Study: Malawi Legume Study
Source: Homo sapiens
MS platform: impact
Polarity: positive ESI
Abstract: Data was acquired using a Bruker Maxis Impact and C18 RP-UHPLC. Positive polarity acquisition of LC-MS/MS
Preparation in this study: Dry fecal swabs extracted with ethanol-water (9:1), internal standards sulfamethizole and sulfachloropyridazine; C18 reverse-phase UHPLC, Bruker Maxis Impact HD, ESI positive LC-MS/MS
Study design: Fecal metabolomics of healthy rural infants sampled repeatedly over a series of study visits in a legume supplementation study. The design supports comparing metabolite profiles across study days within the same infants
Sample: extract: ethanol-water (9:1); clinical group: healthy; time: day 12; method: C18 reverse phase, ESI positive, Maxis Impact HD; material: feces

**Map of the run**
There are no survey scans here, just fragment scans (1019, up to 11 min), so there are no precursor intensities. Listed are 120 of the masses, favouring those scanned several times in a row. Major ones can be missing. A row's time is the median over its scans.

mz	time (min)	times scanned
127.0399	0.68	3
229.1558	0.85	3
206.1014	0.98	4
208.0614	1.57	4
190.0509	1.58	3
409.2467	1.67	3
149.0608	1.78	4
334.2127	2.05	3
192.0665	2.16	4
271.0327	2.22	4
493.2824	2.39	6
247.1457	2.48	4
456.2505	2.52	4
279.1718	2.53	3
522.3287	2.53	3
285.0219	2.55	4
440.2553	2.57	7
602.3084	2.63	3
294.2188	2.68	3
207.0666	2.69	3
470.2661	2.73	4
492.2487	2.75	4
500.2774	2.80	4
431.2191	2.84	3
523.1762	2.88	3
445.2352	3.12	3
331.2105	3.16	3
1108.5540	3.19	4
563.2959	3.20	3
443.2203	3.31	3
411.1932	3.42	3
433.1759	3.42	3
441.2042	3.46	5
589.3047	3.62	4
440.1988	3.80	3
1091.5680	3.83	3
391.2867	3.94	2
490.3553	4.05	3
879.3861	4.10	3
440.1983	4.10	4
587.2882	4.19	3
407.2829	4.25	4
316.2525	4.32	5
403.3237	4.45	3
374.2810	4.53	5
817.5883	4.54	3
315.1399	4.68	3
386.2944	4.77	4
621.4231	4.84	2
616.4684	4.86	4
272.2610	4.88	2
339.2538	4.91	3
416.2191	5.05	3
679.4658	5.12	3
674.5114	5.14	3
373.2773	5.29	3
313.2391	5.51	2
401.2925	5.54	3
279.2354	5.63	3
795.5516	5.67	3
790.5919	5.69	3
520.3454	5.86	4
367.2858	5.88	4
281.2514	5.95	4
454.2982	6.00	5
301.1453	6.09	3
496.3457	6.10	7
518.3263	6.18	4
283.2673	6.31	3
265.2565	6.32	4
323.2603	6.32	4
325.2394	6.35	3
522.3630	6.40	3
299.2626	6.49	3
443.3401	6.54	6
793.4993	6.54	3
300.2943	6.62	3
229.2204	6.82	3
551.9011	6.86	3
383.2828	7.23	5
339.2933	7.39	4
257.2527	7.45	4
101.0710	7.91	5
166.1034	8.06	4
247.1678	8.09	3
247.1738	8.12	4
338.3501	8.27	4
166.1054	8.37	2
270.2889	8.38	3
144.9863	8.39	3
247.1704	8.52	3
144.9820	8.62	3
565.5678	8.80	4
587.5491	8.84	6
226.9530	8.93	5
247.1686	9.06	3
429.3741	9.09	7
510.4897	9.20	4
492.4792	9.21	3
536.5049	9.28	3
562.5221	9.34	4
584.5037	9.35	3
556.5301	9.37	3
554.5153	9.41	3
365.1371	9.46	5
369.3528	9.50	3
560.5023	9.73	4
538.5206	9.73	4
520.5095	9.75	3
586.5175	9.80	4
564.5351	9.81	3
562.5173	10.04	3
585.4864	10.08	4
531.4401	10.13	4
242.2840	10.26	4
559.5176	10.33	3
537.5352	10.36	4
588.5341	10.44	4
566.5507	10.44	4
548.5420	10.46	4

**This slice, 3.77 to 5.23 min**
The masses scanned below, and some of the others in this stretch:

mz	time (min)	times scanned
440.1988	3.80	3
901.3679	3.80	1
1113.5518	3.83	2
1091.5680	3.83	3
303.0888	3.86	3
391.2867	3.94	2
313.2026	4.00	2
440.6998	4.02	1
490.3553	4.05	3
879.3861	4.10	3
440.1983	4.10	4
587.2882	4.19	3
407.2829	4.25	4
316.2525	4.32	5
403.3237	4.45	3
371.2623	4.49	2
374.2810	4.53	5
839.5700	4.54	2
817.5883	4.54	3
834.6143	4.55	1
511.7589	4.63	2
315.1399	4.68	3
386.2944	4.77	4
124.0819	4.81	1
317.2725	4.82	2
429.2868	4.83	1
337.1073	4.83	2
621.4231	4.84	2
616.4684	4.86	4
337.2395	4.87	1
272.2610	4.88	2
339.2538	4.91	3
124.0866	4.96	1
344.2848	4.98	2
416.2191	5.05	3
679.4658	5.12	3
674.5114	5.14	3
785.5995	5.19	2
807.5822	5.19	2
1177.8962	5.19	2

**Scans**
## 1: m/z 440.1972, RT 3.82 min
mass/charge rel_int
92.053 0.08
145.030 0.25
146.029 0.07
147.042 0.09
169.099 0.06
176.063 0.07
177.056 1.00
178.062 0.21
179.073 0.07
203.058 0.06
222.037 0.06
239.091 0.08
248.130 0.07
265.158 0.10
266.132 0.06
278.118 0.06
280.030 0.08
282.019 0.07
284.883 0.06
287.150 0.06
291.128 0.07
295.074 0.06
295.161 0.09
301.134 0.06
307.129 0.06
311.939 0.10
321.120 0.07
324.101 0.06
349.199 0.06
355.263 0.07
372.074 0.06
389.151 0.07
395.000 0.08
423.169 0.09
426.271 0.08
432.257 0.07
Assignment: No confident match or formula.

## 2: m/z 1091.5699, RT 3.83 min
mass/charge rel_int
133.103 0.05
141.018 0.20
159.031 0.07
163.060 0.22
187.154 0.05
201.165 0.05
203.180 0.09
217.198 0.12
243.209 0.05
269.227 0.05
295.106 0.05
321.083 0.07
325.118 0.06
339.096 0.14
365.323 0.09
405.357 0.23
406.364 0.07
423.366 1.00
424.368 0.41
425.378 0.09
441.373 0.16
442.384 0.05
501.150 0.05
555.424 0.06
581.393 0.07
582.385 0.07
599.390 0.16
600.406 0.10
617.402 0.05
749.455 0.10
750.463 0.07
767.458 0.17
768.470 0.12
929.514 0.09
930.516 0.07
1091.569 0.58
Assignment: Ion C53H87O23+, likely [M+H]+ of C53H86O23; structure open.
Fragment ions:
1091.569 C53H87O23+ (precursor)
767.458 C41H67O13+
749.455 C34H69O17+
617.402 C36H57O8+
501.150 C36H21O3+
441.373 C30H49O2+
425.378 C30H49O+
405.357 C23H49O5+
365.323 C27H41+
321.083 C12H17O10+
269.227 C20H29+
203.180 C15H23+
201.165 C15H21+
163.060 C6H11O5+
141.018 C6H5O4+
Ranked candidates for C53H86O23 [M+H]+:
CC1(C)CC(OC2OCC(O)C(O)C2O)C2(C)CCC3(C)C(=CCC4C5(C)CCC(OC6OC(C(=O)O)C(O)C(O)C6OC6OC(CO)C(O)C(O)C6OC6OC(CO)C(O)C(O)C6O)C(C)(CO)C5CCC43C)C2C1 (in silico): 0.09
CC1(C)CC2C3=CCC4C5(C)CCC(OC6OC(C(=O)O)C(O)C(O)C6OC6OC(CO)C(O)C(O)C6OC6OC(CO)C(O)C(O)C6O)C(C)(CO)C5CCC4(C)C3(C)CCC2(C)CC1OC1OCC(O)C(O)C1O: 0.08
not listed: 0.83

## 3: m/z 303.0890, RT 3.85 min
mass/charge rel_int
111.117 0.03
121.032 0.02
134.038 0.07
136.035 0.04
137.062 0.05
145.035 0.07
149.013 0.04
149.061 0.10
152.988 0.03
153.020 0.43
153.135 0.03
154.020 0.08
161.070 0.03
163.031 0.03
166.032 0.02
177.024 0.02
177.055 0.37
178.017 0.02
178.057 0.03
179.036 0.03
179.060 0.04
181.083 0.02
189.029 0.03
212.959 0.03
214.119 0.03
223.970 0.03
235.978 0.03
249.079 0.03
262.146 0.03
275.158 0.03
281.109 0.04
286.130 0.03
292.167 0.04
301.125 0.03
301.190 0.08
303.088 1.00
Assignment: The ion is C16H15O6+. A better scan would help confirm this.

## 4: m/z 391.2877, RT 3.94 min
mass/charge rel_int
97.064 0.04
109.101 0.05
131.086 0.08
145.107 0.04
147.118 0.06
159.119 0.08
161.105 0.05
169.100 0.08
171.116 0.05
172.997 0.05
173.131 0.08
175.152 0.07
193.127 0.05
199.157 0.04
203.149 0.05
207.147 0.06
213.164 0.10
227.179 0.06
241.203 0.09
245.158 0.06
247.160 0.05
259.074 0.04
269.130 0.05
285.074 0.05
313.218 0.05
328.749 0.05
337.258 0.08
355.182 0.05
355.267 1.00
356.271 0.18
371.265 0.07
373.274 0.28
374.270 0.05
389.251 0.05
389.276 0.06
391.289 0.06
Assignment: Best ion formula, uncertain: C24H39O4+.

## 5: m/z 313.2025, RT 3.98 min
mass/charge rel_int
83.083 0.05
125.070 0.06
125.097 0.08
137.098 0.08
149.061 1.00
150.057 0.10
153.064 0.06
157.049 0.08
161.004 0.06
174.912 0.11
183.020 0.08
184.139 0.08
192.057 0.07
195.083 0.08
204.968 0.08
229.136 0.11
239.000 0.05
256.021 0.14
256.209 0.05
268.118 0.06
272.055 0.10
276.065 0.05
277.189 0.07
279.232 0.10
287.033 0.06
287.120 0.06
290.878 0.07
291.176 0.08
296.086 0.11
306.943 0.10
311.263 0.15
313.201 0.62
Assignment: Best ion formula, uncertain: C17H29O5+. A better scan would help confirm this.

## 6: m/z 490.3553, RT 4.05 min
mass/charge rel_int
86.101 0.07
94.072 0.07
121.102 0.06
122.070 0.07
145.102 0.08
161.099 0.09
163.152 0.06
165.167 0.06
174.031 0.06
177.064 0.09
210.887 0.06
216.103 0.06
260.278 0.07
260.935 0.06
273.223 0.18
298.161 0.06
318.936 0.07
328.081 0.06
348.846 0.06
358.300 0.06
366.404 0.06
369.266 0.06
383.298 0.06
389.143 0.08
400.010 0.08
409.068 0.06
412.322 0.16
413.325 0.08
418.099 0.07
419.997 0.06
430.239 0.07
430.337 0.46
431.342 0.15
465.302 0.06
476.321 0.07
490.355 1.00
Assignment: The ion is C29H48NO5+. A better scan would help confirm this.

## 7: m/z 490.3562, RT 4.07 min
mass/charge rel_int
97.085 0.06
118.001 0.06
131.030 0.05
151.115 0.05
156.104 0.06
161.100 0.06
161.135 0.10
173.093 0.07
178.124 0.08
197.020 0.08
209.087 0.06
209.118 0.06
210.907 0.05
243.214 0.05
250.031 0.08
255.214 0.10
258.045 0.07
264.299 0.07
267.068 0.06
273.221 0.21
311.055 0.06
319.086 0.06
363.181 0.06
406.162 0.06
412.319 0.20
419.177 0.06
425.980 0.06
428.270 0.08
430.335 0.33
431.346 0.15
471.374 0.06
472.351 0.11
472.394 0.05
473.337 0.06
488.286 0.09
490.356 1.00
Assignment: Best ion formula, uncertain: C29H48NO5+. A better scan would help confirm this.

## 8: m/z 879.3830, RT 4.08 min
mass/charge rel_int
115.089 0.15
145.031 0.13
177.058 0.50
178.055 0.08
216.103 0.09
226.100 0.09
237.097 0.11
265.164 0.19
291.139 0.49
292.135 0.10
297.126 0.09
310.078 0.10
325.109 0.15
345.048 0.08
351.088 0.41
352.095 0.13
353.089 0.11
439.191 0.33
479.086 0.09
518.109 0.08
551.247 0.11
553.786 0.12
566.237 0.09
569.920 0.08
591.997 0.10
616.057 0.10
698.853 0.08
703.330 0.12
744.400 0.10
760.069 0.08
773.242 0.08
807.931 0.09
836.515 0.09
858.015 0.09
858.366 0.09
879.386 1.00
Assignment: Ion C48H55N4O12+, likely [M+H]+ of C48H54N4O12; structure open. A better scan would help confirm this.
Fragment ions:
879.386 C48H55N4O12+ (precursor)
744.400 C46H54N3O6+
310.078 C10H16NO10+
292.135 C19H18NO2+
291.139 C20H19O2+
216.103 C13H14NO2+

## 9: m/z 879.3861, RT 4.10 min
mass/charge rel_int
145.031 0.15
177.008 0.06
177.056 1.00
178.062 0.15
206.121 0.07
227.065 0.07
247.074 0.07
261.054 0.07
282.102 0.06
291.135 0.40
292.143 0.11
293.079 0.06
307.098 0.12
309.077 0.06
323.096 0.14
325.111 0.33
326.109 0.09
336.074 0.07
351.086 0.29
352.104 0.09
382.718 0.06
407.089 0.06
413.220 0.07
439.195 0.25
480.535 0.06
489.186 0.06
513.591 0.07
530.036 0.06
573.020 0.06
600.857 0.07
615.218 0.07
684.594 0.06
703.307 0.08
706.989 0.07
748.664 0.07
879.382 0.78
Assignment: Ion C48H55N4O12+, likely [M+H]+ of C48H54N4O12; structure open. A better scan would help confirm this.
Fragment ions:
879.382 C48H55N4O12+ (precursor)
352.104 C16H18NO8+
326.109 C11H20NO10+
292.143 C18H18N3O+
291.135 C15H19N2O4+
282.102 C19H12N3+
261.054 C17H9O3+
247.074 C17H11O2+
227.065 C9H11N2O5+
178.062 C8H8N3O2+
177.056 C10H9O3+

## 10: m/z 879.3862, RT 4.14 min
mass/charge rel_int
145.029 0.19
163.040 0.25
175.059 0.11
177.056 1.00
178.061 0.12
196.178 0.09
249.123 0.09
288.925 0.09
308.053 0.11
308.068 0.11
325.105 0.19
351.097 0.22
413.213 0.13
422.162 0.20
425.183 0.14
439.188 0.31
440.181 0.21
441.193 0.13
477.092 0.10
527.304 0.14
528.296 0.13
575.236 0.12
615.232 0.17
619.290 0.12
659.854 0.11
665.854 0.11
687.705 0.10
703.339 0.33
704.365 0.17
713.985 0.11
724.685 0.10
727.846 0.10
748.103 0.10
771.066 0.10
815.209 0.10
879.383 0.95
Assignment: Ion C48H55N4O12+, likely [M+H]+ of C48H54N4O12; structure open. A better scan would help confirm this.
Fragment ions:
879.383 C48H55N4O12+ (precursor)
704.365 C43H50N3O6+
528.296 C30H42NO7+
440.181 C23H26N3O6+
249.123 C13H17N2O3+
177.056 C10H9O3+
175.059 C7H11O5+
163.040 C9H7O3+
145.029 C9H5O2+

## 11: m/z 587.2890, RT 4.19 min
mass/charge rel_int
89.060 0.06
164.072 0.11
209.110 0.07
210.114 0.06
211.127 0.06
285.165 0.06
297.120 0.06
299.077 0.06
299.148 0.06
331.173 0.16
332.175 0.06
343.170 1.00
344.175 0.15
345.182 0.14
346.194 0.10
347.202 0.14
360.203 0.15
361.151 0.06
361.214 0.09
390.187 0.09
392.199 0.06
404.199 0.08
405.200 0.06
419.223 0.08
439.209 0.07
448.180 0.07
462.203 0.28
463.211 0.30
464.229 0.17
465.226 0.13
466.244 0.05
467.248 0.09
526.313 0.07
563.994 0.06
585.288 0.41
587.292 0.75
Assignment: Ion C33H39N4O6+, likely [M+H]+ of C33H38N4O6; structure open. Likely class: Tetrapyrroles and derivatives. A better scan would help confirm this.
Fragment ions:
467.248 C29H31N4O2+
463.211 C28H31O6+
439.209 C26H31O6+
405.200 C21H29N2O6+
390.187 C28H24NO+
361.151 C17H21N4O5+
347.202 C24H27O2+
346.194 C22H24N3O+
343.170 C24H23O2+
299.077 C14H11N4O4+
297.120 C12H17N4O5+
285.165 C22H21+
164.072 C9H10NO2+
Ranked candidates for C33H38N4O6 [M+H]+:
C=CC1=C(C)C(Cc2[nH]c(C=c3[nH]c(=CC4=NC(=O)C(C)C4=CC)c(C)c3CCC(=O)O)c(CCC(=O)O)c2C)NC1=O: 0.42
not listed: 0.58

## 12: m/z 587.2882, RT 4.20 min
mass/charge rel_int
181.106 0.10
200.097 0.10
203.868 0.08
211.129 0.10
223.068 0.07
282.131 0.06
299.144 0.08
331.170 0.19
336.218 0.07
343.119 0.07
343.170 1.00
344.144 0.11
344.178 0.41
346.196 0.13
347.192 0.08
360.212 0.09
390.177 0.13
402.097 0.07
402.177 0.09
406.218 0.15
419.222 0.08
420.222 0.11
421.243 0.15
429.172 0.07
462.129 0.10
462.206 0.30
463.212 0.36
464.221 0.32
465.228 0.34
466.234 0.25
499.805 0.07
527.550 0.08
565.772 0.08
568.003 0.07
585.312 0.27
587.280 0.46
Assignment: Best ion formula, uncertain: C33H39N4O6+.
Fragment ions:
587.280 C33H39N4O6+ (precursor)
466.234 C26H32N3O5+
463.212 C28H31O6+
421.243 C21H33N4O5+
406.218 C29H28NO+
402.097 C23H16NO6+
360.212 C16H30N3O6+
347.192 C14H27N4O6+
346.196 C15H28N3O6+
344.178 C22H22N3O+
343.170 C24H23O2+
336.218 C19H30NO4+
331.170 C23H23O2+
299.144 C22H19O+
223.068 C5H11N4O6+
211.129 C7H19N2O5+
Ranked candidates for C33H38N4O6 [M+H]+:
Phycourobilin, C=CC1=C(C)C(CC2=NC(=Cc3[nH]c(CC4NC(=O)C(C)=C4C=C)c(C)c3CCC(=O)O)C(CCC(=O)O)=C2C)NC1=O: 0.20
C=CC1=C(C)C(Cc2[nH]c(C=c3[nH]c(=CC4=NC(=O)C(C)C4=CC)c(C)c3CCC(=O)O)c(CCC(=O)O)c2C)NC1=O: 0.10
not listed: 0.70

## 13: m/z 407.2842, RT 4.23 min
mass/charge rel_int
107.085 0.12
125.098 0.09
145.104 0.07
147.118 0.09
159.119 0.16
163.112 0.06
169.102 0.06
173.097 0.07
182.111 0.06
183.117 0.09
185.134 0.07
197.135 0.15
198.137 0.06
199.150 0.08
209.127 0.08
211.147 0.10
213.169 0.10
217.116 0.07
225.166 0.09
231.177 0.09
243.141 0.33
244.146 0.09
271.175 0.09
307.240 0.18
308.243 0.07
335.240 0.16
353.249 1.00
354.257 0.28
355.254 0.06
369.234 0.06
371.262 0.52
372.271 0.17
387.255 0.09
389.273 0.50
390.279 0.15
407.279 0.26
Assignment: Losses from the precursor: H2O to 389.273, 2 H2O to 371.262. Low-mass fragments fit 169.102 C13H13+, 147.118 C11H15+.

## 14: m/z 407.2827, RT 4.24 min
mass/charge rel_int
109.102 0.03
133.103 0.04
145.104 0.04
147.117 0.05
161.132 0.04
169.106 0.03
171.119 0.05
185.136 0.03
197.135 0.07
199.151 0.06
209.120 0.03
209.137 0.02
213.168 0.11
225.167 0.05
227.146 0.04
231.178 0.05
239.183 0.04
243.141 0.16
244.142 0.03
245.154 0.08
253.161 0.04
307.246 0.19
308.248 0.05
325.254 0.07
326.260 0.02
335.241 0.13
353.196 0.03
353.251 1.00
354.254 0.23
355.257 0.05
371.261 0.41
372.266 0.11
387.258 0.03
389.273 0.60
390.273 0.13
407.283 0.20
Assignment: The ion is C24H39O5+. A better scan would help confirm this.

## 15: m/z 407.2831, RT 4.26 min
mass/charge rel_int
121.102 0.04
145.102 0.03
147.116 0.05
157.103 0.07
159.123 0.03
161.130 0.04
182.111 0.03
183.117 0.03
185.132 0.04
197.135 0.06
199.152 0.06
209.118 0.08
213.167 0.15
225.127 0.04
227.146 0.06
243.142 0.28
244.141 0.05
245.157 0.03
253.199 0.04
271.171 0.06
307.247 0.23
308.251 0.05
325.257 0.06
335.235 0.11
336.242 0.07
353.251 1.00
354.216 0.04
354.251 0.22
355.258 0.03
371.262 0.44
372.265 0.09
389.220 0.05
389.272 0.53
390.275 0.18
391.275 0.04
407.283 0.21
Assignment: The ion is C24H39O5+. Likely class: Steroids and steroid derivatives. A better scan would help confirm this.
Fragment ions:
407.283 C24H39O5+ (precursor)
389.272 C24H37O4+
353.251 C24H33O2+
335.235 C24H31O+
307.247 C16H35O5+
209.118 C12H17O3+
147.116 C11H15+
121.102 C9H13+

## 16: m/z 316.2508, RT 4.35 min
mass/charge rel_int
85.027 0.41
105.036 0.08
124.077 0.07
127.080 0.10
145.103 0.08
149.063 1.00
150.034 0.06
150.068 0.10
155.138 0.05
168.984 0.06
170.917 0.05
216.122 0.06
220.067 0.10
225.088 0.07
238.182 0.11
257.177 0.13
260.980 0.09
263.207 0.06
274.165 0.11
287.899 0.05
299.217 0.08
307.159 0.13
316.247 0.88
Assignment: The ion is C17H34NO4+. A better scan would help confirm this.

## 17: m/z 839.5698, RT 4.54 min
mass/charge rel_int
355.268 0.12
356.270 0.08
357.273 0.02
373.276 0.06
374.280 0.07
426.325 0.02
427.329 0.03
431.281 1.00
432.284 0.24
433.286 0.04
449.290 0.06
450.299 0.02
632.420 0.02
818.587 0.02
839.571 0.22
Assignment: The ion is C48H80NaO10+. Likely class: Steroids and steroid derivatives.
Fragment ions:
839.571 C48H80NaO10+ (precursor)
431.281 C26H39O5+
373.276 C24H37O3+

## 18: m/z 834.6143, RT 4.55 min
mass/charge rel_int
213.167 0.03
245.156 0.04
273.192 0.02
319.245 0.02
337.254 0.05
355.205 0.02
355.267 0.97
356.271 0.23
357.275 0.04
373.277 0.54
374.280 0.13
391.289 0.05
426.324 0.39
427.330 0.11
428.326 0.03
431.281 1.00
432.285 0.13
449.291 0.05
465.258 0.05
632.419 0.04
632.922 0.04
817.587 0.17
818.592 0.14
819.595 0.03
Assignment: The ion is C48H84NO10+. Likely class: Steroids and steroid derivatives.
Fragment ions:
817.587 C48H81O10+
449.291 C26H41O6+
431.281 C26H39O5+
426.324 C24H44NO5+
337.254 C24H33O+

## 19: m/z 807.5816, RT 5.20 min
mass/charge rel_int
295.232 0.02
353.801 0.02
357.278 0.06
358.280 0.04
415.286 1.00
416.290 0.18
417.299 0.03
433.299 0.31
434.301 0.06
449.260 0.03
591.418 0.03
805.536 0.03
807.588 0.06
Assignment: The ion is C48H80NaO8+. Likely class: Steroids and steroid derivatives.
Fragment ions:
415.286 C26H39O4+

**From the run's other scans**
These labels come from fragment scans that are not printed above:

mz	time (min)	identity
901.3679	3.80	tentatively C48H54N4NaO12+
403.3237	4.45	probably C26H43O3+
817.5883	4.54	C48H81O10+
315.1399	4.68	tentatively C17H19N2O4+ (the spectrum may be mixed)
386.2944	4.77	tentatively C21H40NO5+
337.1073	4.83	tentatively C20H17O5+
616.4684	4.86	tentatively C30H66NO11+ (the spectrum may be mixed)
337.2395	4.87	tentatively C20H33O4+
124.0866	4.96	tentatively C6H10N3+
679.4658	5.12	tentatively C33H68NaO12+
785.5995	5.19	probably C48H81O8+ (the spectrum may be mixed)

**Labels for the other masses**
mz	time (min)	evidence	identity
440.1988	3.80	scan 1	unassigned
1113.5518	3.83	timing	probably [M+Na]+ of the molecule that gives 1091.5680 (C53H86O23)
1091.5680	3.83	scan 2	probably C53H86O23 [M+H]+
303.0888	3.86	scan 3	probably C16H15O6+
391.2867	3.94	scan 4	tentatively C24H39O4+
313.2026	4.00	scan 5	tentatively C17H29O5+
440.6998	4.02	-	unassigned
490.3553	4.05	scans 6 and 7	probably C29H48NO5+
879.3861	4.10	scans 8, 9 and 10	probably C48H54N4O12 [M+H]+
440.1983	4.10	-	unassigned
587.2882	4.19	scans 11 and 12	probably C33H38N4O6 [M+H]+
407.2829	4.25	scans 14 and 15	probably C24H39O5+
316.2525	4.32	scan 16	probably C17H34NO4+
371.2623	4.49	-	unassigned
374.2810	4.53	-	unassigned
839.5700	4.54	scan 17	C48H80NaO10+
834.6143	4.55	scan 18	C48H84NO10+
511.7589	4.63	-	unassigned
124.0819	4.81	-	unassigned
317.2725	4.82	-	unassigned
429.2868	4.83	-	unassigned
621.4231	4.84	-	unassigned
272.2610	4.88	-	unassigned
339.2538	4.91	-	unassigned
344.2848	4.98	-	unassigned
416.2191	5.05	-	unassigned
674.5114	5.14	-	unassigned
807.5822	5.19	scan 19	C48H80NaO8+
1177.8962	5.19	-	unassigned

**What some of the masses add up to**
- At 3.83 min, 2 masses probably come from one molecule, C53H86O23: 1091.5680 [M+H]+ and 1113.5518 [M+Na]+.